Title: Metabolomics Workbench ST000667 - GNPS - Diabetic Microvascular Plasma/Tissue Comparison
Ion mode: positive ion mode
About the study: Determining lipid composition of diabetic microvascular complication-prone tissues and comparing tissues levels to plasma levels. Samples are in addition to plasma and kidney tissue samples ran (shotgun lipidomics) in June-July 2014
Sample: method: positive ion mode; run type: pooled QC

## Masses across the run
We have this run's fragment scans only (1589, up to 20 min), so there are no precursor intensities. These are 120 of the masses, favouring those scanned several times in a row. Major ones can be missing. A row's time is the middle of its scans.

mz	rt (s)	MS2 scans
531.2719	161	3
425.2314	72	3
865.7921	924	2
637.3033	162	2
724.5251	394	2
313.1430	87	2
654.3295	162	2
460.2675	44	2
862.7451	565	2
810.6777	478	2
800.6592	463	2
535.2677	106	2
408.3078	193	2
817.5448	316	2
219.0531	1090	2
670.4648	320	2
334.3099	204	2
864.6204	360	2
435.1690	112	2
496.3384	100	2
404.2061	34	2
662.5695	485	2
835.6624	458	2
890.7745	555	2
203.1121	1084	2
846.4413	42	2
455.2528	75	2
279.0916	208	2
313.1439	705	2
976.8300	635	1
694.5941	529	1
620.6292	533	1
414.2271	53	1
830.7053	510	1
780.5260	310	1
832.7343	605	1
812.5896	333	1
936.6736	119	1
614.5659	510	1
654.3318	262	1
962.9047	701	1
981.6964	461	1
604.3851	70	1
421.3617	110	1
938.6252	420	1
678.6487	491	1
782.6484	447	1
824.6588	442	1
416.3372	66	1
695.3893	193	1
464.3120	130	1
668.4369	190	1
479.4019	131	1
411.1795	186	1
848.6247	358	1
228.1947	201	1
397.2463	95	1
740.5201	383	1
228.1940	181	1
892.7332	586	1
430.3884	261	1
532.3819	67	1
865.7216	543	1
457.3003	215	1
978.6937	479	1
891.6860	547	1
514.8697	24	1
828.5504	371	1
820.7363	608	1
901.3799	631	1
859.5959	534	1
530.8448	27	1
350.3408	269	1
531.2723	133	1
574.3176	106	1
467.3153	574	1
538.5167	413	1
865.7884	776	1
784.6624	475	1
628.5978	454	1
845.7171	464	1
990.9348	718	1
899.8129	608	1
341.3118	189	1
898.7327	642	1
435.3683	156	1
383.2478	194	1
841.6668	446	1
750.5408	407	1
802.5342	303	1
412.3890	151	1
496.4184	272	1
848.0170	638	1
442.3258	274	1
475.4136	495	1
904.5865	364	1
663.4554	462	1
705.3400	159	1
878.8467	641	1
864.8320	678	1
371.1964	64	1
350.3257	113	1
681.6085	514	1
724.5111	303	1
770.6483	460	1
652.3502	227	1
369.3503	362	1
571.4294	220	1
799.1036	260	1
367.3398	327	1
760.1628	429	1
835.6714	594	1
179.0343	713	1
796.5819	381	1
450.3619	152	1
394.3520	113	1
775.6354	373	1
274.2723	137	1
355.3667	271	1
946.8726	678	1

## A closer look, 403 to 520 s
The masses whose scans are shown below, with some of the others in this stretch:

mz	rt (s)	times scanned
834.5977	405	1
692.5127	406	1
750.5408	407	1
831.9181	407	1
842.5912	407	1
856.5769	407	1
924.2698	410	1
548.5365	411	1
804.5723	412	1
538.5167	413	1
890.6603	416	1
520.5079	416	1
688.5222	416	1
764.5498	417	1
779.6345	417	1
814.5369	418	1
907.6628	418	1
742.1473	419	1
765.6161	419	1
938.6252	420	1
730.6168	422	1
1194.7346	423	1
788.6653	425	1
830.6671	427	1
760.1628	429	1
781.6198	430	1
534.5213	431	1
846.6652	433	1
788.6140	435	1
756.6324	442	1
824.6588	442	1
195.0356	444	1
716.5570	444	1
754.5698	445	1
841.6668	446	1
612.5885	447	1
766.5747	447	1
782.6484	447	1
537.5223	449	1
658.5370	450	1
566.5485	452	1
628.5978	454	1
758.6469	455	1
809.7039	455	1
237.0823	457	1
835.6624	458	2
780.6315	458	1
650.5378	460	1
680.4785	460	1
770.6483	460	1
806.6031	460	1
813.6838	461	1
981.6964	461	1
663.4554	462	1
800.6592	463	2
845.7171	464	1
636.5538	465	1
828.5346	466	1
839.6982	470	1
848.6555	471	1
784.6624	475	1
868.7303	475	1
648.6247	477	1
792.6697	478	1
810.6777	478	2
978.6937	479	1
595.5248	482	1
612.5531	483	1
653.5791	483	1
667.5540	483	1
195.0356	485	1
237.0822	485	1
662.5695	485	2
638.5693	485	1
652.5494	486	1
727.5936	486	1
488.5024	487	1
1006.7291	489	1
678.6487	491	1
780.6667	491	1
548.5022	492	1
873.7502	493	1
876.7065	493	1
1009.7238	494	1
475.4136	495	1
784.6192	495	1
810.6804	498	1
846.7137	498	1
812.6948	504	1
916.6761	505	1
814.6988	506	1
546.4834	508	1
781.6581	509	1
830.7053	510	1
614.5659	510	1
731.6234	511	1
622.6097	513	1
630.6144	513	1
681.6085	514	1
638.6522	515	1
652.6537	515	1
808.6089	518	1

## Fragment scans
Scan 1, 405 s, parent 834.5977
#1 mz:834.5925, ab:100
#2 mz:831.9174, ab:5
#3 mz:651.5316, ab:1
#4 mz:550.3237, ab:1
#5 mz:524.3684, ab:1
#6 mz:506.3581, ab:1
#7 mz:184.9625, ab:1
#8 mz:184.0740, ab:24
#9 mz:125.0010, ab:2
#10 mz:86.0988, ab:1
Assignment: Fragments are those of a phosphatidylcholine. Mass fits PC 40:6, C48H84NO8P, as [M+H]+.
Peaks:
  834.5925 = precursor
  524.3684 = C26H55NO7P+
  184.0740 = C5H15NO4P+

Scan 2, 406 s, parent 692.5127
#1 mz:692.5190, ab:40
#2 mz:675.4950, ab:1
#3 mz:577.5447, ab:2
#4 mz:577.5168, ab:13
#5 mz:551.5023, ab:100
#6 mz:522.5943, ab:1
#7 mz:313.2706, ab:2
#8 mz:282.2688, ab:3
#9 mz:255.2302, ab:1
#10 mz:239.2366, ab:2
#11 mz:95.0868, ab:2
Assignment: Tentatively the lipid PE 32:0 (C37H74NO8P, [M+H]+).
Peaks:
  692.5190 = precursor
  551.5023 = C35H67O4+

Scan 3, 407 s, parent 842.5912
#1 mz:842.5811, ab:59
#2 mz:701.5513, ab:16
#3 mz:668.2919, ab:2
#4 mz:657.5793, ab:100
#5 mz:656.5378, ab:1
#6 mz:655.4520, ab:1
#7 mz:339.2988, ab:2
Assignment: Lipid: PS 40:3 (C46H84NO10P, [M+H]+).
Peaks:
  842.5811 = precursor
  657.5793 = C43H77O4+

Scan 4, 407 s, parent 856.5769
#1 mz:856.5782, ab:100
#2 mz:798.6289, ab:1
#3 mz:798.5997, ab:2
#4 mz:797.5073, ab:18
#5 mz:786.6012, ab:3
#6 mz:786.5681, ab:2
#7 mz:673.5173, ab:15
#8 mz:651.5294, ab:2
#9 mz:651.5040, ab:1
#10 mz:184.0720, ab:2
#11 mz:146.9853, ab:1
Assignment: Elutes with scan 1, and together they fit one molecule, C48H84NO8P, as [M+H]+ there and [M+Na]+ here. So this ion is probably C48H84NNaO8P+.
Peaks:
  856.5782 = precursor
  797.5073 = C45H75NaO8P+

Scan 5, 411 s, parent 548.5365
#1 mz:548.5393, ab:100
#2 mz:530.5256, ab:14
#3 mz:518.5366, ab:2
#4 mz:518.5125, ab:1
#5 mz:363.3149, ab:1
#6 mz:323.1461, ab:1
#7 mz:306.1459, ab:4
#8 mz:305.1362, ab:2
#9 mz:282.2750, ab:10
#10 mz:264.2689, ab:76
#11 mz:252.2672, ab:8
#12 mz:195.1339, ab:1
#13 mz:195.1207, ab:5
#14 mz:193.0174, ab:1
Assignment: Cer 18:1;O2/18:0, C36H71NO3, [M+H-H2O]+; ceramide by its class-specific fragments. Double-bond positions are not determined.
Peaks:
  548.5393 = precursor
  530.5256 = C36H68NO+
  264.2689 = C18H34N+
  252.2672 = C17H34N+

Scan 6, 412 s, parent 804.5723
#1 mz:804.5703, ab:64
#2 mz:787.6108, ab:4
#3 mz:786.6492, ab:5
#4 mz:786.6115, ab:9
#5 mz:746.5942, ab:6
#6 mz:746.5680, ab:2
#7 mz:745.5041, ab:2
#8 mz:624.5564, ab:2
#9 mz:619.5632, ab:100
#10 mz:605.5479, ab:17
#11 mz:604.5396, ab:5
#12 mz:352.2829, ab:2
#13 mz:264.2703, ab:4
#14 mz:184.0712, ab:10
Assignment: phosphatidylserine; PS 37:1; C43H82NO10P; [M+H]+. Sum composition; the individual chains are not resolved.
Peaks:
  804.5703 = precursor
  619.5632 = C40H75O4+
  605.5479 = C39H73O4+
  604.5396 = C35H75NO4P+

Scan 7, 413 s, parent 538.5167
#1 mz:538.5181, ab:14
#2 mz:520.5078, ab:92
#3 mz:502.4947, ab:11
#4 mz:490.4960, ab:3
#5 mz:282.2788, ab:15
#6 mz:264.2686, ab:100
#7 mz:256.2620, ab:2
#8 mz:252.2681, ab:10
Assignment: Lipid: Cer 18:1;O2/16:0 (C34H67NO3, [M+H]+).
Peaks:
  538.5181 = precursor
  520.5078 = C34H66NO2+
  502.4947 = C34H64NO+
  282.2788 = C18H36NO+
  264.2686 = C18H34N+
  252.2681 = C17H34N+

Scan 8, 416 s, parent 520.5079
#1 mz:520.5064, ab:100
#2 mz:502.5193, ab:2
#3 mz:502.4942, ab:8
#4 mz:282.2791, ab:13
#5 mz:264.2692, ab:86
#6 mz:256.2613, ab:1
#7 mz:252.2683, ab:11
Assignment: Elutes with scan 7, and together they fit one molecule, C34H67NO3, as [M+H]+ there and [M+H-H2O]+ here. The ion is then C34H66NO2+.
Peaks:
  520.5064 = precursor
  502.4942 = C34H64NO+
  282.2791 = C18H36NO+
  264.2692 = C18H34N+
  252.2683 = C17H34N+

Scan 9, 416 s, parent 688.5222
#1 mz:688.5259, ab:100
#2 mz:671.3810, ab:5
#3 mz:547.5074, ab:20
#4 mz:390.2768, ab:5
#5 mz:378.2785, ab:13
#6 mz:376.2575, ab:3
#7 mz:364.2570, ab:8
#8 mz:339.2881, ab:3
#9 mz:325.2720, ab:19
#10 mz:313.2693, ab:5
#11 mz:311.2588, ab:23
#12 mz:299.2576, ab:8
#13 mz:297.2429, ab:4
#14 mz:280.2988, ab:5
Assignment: Ion C38H75NO7P+, likely [M+H]+ of C38H74NO7P; structure open. Class: Glycerophospholipids.
Peaks:
  688.5259 = precursor
  547.5074 = C36H67O3+
  390.2768 = C20H41NO4P+
  339.2881 = C21H39O3+
  325.2720 = C20H37O3+
  311.2588 = C19H35O3+
  299.2576 = C18H35O3+
  297.2429 = C18H33O3+
  280.2988 = C19H38N+

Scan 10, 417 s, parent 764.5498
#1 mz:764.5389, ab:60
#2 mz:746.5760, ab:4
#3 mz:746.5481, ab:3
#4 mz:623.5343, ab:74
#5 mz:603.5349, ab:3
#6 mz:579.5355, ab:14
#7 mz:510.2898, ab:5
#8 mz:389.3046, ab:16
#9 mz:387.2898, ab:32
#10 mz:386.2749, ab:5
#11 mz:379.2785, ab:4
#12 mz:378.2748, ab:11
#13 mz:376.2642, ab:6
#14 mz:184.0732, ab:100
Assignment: The ion is C44H79NO7P+. Class: Glycerophospholipids.
Peaks:
  579.5355 = C37H71O4+
  389.3046 = C25H41O3+
  387.2898 = C25H39O3+
  378.2748 = C19H41NO4P+
  376.2642 = C26H34NO+
  184.0732 = C5H15NO4P+

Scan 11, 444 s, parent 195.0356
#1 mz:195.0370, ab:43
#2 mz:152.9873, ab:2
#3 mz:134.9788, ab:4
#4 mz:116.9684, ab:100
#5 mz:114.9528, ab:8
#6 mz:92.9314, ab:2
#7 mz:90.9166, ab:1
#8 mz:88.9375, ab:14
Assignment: Likely inorganic or metal-containing ion.

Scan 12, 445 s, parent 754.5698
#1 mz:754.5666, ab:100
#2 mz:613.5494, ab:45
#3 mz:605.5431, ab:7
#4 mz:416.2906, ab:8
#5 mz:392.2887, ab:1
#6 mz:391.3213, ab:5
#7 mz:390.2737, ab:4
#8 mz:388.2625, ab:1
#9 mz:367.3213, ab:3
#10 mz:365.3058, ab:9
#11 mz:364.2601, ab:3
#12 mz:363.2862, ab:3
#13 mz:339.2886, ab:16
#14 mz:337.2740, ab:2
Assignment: Formula: undetermined. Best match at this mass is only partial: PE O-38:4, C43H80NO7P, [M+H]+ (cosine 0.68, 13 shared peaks).

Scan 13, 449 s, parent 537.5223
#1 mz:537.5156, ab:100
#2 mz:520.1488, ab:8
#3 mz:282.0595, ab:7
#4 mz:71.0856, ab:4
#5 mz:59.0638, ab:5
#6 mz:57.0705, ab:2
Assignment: Low-mass fragments fit 71.0856 C5H11+, 57.0705 C4H9+. Formula: undetermined. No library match.

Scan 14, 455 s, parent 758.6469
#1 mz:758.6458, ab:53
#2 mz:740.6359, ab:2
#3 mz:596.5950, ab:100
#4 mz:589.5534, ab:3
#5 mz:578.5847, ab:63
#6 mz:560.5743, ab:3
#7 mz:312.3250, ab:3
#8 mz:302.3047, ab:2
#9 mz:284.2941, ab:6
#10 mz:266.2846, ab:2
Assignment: Likely the lipid HexCer 38:0;O2 (C44H87NO8, [M+H]+).
Peaks:
  758.6458 = precursor
  596.5950 = C38H78NO3+
  578.5847 = C38H76NO2+
  284.2941 = C18H38NO+

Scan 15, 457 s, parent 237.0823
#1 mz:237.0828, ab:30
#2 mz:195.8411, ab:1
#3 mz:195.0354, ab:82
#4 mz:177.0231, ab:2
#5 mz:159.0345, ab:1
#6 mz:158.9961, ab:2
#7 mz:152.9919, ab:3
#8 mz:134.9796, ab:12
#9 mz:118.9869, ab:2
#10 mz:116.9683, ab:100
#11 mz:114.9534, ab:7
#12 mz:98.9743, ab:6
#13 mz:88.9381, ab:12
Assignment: Likely inorganic or metal-containing ion.

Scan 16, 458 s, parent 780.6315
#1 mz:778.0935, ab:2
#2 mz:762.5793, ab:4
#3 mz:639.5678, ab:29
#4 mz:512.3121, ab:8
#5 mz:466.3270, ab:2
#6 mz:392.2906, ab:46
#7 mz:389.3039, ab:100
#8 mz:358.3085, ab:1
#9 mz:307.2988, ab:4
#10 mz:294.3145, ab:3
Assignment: Comes out with scan 14, and together they fit one molecule, C44H87NO8, as [M+H]+ there and [M+Na]+ here. Tentatively the lipid HexCer 38:0;O2 (C44H87NO8, [M+Na]+). Another ion of the same compound would help confirm this.

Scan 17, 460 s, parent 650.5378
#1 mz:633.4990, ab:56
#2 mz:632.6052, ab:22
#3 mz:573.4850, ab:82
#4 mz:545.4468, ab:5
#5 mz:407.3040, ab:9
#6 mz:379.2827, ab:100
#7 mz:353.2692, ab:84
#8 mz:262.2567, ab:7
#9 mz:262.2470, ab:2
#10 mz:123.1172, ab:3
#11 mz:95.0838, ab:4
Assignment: Tentative composition C39H72NO6+.
Peaks:
  573.4850 = C37H65O4+
  379.2827 = C23H39O4+
  353.2692 = C21H37O4+

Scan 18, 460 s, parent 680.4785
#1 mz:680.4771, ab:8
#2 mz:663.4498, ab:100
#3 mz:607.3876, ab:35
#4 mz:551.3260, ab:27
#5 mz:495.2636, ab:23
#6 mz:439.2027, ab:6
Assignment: [M+NH4]+ of C42H63O4P; probably Tris(2,4-di-tert-butylphenyl)phosphate, CC(C)(C)c1ccc(OP(=O)(Oc2ccc(C(C)(C)C)cc2C(C)(C)C)Oc2ccc(C(C)(C)C)cc2C(C)(C)C)c(C(C)(C)C)c1 or a near isomer. Class: Organic phosphoric acids and derivatives.
Peaks:
  680.4771 = precursor
  663.4498 = C42H64O4P+
  607.3876 = C38H56O4P+
  551.3260 = C34H48O4P+
  495.2636 = C30H40O4P+
  439.2027 = C26H32O4P+
Chance of each structure for C42H63O4P [M+NH4]+:
  Tris(2,4-di-tert-butylphenyl)phosphate, CC(C)(C)c1ccc(OP(=O)(Oc2ccc(C(C)(C)C)cc2C(C)(C)C)Oc2ccc(C(C)(C)C)cc2C(C)(C)C)c(C(C)(C)C)c1, p=0.36
  tris(3,5-ditert-butylphenyl) phosphate, CC(C)(C)c1cc(OP(=O)(Oc2cc(C(C)(C)C)cc(C(C)(C)C)c2)Oc2cc(C(C)(C)C)cc(C(C)(C)C)c2)cc(C(C)(C)C)c1, p=0.04
  not listed, p=0.60

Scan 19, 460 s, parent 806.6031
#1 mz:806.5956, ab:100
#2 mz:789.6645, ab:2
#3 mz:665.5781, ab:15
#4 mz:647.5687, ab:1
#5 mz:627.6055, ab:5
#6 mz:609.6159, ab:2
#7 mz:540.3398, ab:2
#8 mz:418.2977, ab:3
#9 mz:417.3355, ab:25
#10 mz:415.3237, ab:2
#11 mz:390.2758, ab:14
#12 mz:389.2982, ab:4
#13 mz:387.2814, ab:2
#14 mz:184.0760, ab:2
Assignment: Formula: undetermined. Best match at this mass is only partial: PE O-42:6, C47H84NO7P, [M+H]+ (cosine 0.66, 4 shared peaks). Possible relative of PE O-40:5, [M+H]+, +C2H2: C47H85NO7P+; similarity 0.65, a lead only.

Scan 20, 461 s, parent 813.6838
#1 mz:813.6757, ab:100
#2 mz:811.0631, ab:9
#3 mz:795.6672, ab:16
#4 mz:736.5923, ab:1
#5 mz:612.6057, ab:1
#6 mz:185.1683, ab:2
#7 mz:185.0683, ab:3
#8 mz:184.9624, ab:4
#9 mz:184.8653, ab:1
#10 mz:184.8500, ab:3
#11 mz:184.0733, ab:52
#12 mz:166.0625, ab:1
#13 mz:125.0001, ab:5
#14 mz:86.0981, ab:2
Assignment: sphingomyelin; SM 42:2;O2; C47H93N2O6P; [M+H]+.
Peaks:
  813.6757 = precursor
  795.6672 = C47H92N2O5P+
  185.0683 = C4H14N2O4P+
  184.0733 = C5H15NO4P+
  125.0001 = C2H6O4P+

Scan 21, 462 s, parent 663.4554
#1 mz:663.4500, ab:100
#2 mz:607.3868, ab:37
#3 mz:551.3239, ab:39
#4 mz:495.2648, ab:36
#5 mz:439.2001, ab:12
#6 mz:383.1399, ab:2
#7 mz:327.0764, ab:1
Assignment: Appears at about the same time as scan 18, and the two masses fit one molecule, C42H63O4P, as [M+NH4]+ there and [M+H]+ here. Level 2: Tris(2,4-di-tert-butylphenyl)phosphate | C42H63O4P | [M+H]+ | CC(C)(C)c1ccc(OP(=O)(Oc2ccc(C(C)(C)C)cc2C(C)(C)C)Oc2ccc(C(C)(C)C)cc2C(C)(C)C)c(C(C)(C)C)c1. Compound class: Organic phosphoric acids and derivatives.
Peaks:
  663.4500 = precursor
  607.3868 = C38H56O4P+
  551.3239 = C34H48O4P+
  495.2648 = C30H40O4P+
  439.2001 = C26H32O4P+
  383.1399 = C22H24O4P+

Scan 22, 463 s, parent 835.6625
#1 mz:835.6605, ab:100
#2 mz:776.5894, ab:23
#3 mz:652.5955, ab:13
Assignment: Comes out with scan 20, and the two masses fit one molecule, C47H93N2O6P, as [M+H]+ there and [M+Na]+ here. That would make the ion C47H93N2NaO6P+.
Peaks:
  835.6605 = precursor
  776.5894 = C44H84NNaO6P+

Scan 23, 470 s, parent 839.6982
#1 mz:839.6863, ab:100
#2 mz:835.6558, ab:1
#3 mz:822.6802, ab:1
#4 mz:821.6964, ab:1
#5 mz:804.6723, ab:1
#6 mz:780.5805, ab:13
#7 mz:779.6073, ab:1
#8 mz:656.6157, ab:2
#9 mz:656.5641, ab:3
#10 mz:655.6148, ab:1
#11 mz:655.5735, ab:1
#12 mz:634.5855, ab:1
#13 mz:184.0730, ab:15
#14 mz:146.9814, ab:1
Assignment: Ion C49H96N2O6P+, likely [M+H]+ of C49H95N2O6P; structure open.
Peaks:
  634.5855 = C37H81NO4P+
  184.0730 = C5H15NO4P+

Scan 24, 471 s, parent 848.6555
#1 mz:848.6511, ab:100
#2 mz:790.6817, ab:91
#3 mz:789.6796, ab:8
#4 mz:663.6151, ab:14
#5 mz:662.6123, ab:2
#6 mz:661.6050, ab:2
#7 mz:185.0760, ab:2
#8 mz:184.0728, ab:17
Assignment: The ion is C48H91NNaO9+. Another ion of the same compound would help confirm this.

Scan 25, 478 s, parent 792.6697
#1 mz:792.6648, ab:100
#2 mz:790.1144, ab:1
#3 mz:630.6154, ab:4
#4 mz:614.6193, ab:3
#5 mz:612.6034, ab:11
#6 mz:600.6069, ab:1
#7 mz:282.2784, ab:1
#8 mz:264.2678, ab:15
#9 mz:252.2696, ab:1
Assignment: Tentatively the lipid HexCer 42:2;O2 (C48H91NO8, [M+H-H2O]+).
Peaks:
  792.6648 = precursor
  630.6154 = C42H80NO2+
  614.6193 = C42H80NO+
  600.6069 = C41H78NO+
  282.2784 = C18H36NO+
  264.2678 = C18H34N+
  252.2696 = C17H34N+

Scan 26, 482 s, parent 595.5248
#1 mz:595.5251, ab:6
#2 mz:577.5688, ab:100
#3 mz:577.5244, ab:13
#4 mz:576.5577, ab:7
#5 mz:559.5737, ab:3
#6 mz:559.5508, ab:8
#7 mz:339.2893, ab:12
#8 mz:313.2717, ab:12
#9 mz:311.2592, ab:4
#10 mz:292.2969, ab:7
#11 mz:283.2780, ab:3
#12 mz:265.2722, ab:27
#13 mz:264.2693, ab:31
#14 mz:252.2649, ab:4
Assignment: Tentative composition C37H71O5+. Some main peaks are unassigned, so the spectrum may be mixed.

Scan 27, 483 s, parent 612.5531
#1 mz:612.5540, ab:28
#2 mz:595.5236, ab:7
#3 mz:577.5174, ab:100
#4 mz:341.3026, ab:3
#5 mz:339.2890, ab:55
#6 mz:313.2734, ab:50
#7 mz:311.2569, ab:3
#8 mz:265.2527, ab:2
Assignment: Lipid: DG 16:0_18:1 (C37H70O5, [M+NH4]+). Double-bond positions are not determined.
Peaks:
  612.5540 = precursor
  577.5174 = C37H69O4+
  339.2890 = C21H39O3+
  313.2734 = C19H37O3+

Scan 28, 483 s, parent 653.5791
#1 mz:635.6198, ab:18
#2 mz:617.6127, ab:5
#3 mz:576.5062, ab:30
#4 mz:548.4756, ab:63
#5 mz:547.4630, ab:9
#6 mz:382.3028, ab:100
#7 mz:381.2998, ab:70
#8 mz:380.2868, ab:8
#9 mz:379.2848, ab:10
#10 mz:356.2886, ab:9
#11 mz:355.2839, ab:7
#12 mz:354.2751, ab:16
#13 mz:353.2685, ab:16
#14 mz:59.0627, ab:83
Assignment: The ion is C39H77N2O5+. Another ion of the same compound would help confirm this.

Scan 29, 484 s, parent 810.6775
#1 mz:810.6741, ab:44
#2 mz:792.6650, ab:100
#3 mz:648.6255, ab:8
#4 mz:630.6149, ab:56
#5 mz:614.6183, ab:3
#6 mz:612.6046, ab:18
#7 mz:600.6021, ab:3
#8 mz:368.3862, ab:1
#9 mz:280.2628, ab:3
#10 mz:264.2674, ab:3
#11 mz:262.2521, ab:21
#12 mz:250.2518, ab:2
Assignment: Comes out with scan 25, and the two masses fit one molecule, C48H91NO8, as [M+H-H2O]+ there and [M+H]+ here. Tentatively the lipid HexCer 42:2;O2 (C48H91NO8, [M+H]+).
Peaks:
  810.6741 = precursor
  792.6650 = C48H90NO7+
  648.6255 = C42H82NO3+
  630.6149 = C42H80NO2+
  262.2521 = C18H32N+

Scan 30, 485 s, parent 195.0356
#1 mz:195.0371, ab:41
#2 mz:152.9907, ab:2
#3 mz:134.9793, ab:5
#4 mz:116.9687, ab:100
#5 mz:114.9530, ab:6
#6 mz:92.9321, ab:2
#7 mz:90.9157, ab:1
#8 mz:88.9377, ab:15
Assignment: Likely inorganic or metal-containing ion.

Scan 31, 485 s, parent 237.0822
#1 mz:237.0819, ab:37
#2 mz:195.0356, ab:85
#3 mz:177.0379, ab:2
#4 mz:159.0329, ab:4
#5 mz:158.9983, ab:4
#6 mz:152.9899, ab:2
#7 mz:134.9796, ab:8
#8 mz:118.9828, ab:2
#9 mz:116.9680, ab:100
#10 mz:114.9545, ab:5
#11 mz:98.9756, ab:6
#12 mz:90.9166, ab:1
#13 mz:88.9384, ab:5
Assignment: Likely inorganic or metal-containing ion.

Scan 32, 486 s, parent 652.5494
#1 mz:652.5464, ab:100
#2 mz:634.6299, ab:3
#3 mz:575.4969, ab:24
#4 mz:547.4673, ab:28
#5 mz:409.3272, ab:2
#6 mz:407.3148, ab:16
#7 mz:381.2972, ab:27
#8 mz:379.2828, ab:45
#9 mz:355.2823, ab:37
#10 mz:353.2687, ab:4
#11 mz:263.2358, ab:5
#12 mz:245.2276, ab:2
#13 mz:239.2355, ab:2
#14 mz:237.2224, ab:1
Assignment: Tentative composition C39H74NO6+.
Peaks:
  652.5464 = precursor
  407.3148 = C25H43O4+
  381.2972 = C23H41O4+
  379.2828 = C23H39O4+
  355.2823 = C21H39O4+
  353.2687 = C21H37O4+
  263.2358 = C18H31O+

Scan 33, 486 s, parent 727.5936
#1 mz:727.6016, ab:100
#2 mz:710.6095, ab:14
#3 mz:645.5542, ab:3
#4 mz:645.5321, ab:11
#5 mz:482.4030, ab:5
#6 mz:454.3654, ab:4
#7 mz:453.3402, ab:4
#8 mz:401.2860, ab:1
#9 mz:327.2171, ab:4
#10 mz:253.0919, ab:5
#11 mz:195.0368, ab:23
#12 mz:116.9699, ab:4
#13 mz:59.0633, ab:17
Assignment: The ion is C45H79N2O5+. Another ion of the same compound would help confirm this.

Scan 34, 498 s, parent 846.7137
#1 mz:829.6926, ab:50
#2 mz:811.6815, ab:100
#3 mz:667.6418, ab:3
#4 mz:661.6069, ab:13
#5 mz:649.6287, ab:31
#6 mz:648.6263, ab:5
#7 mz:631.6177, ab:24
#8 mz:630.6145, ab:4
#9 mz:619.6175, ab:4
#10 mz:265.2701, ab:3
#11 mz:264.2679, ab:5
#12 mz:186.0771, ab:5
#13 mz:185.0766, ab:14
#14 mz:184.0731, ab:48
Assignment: Losses from the precursor: NH3 to 829.6926, H2O + NH3 to 811.6815. Formula: undetermined. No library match.

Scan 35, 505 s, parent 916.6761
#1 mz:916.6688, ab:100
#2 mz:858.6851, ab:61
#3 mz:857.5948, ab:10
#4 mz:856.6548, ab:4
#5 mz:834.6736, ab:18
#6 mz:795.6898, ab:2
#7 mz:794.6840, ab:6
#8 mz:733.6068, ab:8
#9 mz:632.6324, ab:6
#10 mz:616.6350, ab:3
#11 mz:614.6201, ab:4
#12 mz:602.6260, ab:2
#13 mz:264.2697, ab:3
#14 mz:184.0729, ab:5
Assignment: Tentative composition C52H96NNaO8P+. A better scan would help confirm this.

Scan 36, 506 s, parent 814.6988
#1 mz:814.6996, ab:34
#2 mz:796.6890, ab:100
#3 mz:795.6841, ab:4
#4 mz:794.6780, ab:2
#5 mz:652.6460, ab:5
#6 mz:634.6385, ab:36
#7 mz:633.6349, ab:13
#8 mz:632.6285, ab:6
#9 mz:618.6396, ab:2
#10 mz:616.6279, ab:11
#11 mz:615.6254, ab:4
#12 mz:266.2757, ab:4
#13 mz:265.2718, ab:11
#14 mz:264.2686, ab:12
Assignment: The ion is C48H94NO8+. The selected precursor is its M+2 isotope peak.

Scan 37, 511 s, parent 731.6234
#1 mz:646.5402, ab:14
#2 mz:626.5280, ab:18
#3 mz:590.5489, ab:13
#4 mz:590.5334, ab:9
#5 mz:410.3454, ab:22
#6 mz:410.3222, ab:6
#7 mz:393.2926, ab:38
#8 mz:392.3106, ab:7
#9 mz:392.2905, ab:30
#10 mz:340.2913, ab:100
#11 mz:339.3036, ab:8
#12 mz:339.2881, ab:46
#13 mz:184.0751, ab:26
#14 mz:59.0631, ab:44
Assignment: Tentative composition C45H83N2O5+. Another ion of the same compound would help confirm this.

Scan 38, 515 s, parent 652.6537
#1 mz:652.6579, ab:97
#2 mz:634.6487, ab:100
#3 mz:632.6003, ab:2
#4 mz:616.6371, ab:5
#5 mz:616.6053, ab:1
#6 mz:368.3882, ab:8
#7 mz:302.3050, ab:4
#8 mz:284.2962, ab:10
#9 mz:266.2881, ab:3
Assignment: Likely the lipid Cer 42:0;O2 (C42H85NO3, [M+H]+).
Peaks:
  652.6579 = precursor
  634.6487 = C42H84NO2+
  616.6371 = C42H82NO+
  368.3882 = C24H50NO+
  302.3050 = C18H40NO2+
  284.2962 = C18H38NO+

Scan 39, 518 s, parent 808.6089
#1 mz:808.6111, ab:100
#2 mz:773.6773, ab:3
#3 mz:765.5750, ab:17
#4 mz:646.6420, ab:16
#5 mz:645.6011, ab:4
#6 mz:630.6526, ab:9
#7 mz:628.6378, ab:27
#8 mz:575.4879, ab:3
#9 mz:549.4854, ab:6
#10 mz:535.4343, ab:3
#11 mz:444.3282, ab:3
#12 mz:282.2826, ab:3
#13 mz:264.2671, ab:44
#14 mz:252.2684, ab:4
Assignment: Tentatively the lipid PE O-40:2 (C45H88NO7P, [M+Na]+). Another ion of the same compound would help confirm this.
Peaks:
  808.6111 = precursor
  765.5750 = C43H83NaO7P+
  252.2684 = C17H34N+

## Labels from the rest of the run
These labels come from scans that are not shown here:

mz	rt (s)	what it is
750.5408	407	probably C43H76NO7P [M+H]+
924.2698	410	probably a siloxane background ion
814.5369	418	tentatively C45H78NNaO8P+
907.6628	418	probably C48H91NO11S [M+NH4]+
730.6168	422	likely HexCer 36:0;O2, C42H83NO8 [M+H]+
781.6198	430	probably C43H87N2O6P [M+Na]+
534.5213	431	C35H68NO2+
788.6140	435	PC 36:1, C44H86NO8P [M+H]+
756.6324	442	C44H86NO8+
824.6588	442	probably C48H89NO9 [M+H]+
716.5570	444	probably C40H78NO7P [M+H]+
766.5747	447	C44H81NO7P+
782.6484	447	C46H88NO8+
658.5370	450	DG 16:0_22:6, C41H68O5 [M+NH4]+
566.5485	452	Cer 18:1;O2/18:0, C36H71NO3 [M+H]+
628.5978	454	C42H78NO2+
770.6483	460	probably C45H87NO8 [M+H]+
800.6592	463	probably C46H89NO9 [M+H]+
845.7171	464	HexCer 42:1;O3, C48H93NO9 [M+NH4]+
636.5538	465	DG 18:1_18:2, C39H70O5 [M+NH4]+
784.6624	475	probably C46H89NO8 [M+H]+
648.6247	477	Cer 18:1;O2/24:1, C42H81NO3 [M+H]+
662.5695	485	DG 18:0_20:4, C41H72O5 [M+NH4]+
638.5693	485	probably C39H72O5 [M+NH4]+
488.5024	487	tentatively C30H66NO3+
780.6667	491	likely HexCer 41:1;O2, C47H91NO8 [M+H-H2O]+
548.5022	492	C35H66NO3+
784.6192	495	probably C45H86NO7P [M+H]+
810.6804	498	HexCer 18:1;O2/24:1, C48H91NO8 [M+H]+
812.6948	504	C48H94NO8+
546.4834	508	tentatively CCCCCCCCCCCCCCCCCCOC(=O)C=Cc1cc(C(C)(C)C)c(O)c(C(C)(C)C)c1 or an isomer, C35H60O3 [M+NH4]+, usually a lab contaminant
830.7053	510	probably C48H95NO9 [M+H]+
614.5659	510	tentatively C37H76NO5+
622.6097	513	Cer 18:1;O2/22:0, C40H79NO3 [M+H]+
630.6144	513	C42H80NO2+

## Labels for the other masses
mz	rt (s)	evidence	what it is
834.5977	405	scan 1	PC 40:6, C48H84NO8P [M+H]+
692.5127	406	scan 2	tentatively PE 32:0, C37H74NO8P [M+H]+
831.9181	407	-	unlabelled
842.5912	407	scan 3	PS 40:3, C46H84NO10P [M+H]+
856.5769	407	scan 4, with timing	probably [M+Na]+ of the molecule that gives 834.5977 (PC 40:6)
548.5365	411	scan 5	Cer 18:1;O2/18:0, C36H71NO3 [M+H-H2O]+
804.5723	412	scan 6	PS 37:1, C43H82NO10P [M+H]+
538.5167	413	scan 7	Cer 18:1;O2/16:0, C34H67NO3 [M+H]+
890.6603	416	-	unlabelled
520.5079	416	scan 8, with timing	probably [M+H-H2O]+ of the molecule that gives 538.5167 (Cer 18:1;O2/16:0)
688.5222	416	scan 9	probably C38H74NO7P [M+H]+
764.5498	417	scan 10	C44H79NO7P+
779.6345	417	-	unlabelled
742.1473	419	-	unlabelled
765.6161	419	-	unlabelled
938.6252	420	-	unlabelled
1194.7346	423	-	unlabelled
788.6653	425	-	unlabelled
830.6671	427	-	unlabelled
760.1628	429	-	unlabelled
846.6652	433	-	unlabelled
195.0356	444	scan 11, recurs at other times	probably an inorganic or metal-containing ion (perhaps background, or a peak's tail)
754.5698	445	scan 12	unlabelled
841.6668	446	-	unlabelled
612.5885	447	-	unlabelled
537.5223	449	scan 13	unlabelled
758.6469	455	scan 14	likely HexCer 38:0;O2, C44H87NO8 [M+H]+
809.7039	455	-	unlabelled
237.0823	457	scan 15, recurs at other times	probably an inorganic or metal-containing ion (perhaps background, or a peak's tail)
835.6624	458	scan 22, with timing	probably [M+Na]+ of the molecule that gives 813.6838 (SM 42:2;O2)
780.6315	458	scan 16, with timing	probably [M+Na]+ of the molecule that gives 758.6469 (likely HexCer 38:0;O2)
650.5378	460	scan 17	tentatively C39H72NO6+
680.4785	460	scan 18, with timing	probably [M+NH4]+ of the molecule that gives 663.4554 (putatively Tris(2,4-di-tert-butylphenyl)phosphate), usually a lab contaminant
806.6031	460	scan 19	unlabelled
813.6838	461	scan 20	SM 42:2;O2, C47H93N2O6P [M+H]+
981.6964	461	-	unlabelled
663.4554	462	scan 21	putatively Tris(2,4-di-tert-butylphenyl)phosphate, C42H63O4P [M+H]+, usually a lab contaminant
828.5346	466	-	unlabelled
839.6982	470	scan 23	probably C49H95N2O6P [M+H]+
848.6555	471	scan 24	probably C48H91NNaO9+
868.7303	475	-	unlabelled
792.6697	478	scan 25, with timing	probably [M+H-H2O]+ of the molecule that gives 810.6777 (tentatively HexCer 42:2;O2)
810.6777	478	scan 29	tentatively HexCer 42:2;O2, C48H91NO8 [M+H]+
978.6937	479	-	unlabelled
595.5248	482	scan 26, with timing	probably [M+H]+ of the molecule that gives 612.5531 (DG 16:0_18:1)
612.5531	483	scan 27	DG 16:0_18:1, C37H70O5 [M+NH4]+
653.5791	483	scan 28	probably C39H77N2O5+
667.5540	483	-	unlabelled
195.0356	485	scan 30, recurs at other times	probably an inorganic or metal-containing ion (perhaps background, or a peak's tail)
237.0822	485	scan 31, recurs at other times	probably an inorganic or metal-containing ion (perhaps background, or a peak's tail)
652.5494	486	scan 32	tentatively C39H74NO6+
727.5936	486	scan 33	probably C45H79N2O5+
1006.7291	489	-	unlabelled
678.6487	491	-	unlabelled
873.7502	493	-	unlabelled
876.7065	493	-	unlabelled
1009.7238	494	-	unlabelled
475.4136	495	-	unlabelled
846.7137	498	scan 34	unlabelled
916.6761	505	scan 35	tentatively C52H96NNaO8P+
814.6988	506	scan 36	perhaps an isotope peak of C48H94NO8+
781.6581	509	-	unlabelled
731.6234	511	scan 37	tentatively C45H83N2O5+
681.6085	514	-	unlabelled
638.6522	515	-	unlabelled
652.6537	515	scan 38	likely Cer 42:0;O2, C42H85NO3 [M+H]+
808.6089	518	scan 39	tentatively PE O-40:2, C45H88NO7P [M+Na]+

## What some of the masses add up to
- At 405 s, 2 masses probably come from one molecule, PC 40:6 (C48H84NO8P): 834.5977 [M+H]+ and 856.5769 [M+Na]+.
- At 413 s, 2 masses probably come from one molecule, Cer 18:1;O2/16:0 (C34H67NO3): 538.5167 [M+H]+ and 520.5079 [M+H-H2O]+.
- At 455 s, 2 masses probably come from one molecule, likely HexCer 38:0;O2 (C44H87NO8): 758.6469 [M+H]+ and 780.6315 [M+Na]+.
- At 461 s, 2 masses probably come from one molecule, SM 42:2;O2 (C47H93N2O6P): 813.6838 [M+H]+ and 835.6624 [M+Na]+.
- At 462 s, 2 masses probably come from one molecule, putatively Tris(2,4-di-tert-butylphenyl)phosphate (C42H63O4P), usually a lab contaminant: 663.4554 [M+H]+ and 680.4785 [M+NH4]+.
- At 478 s, 2 masses probably come from one molecule, tentatively HexCer 42:2;O2 (C48H91NO8): 810.6777 [M+H]+ and 792.6697 [M+H-H2O]+.
- At 483 s, 2 masses probably come from one molecule, DG 16:0_18:1 (C37H70O5): 612.5531 [M+NH4]+ and 595.5248 [M+H]+.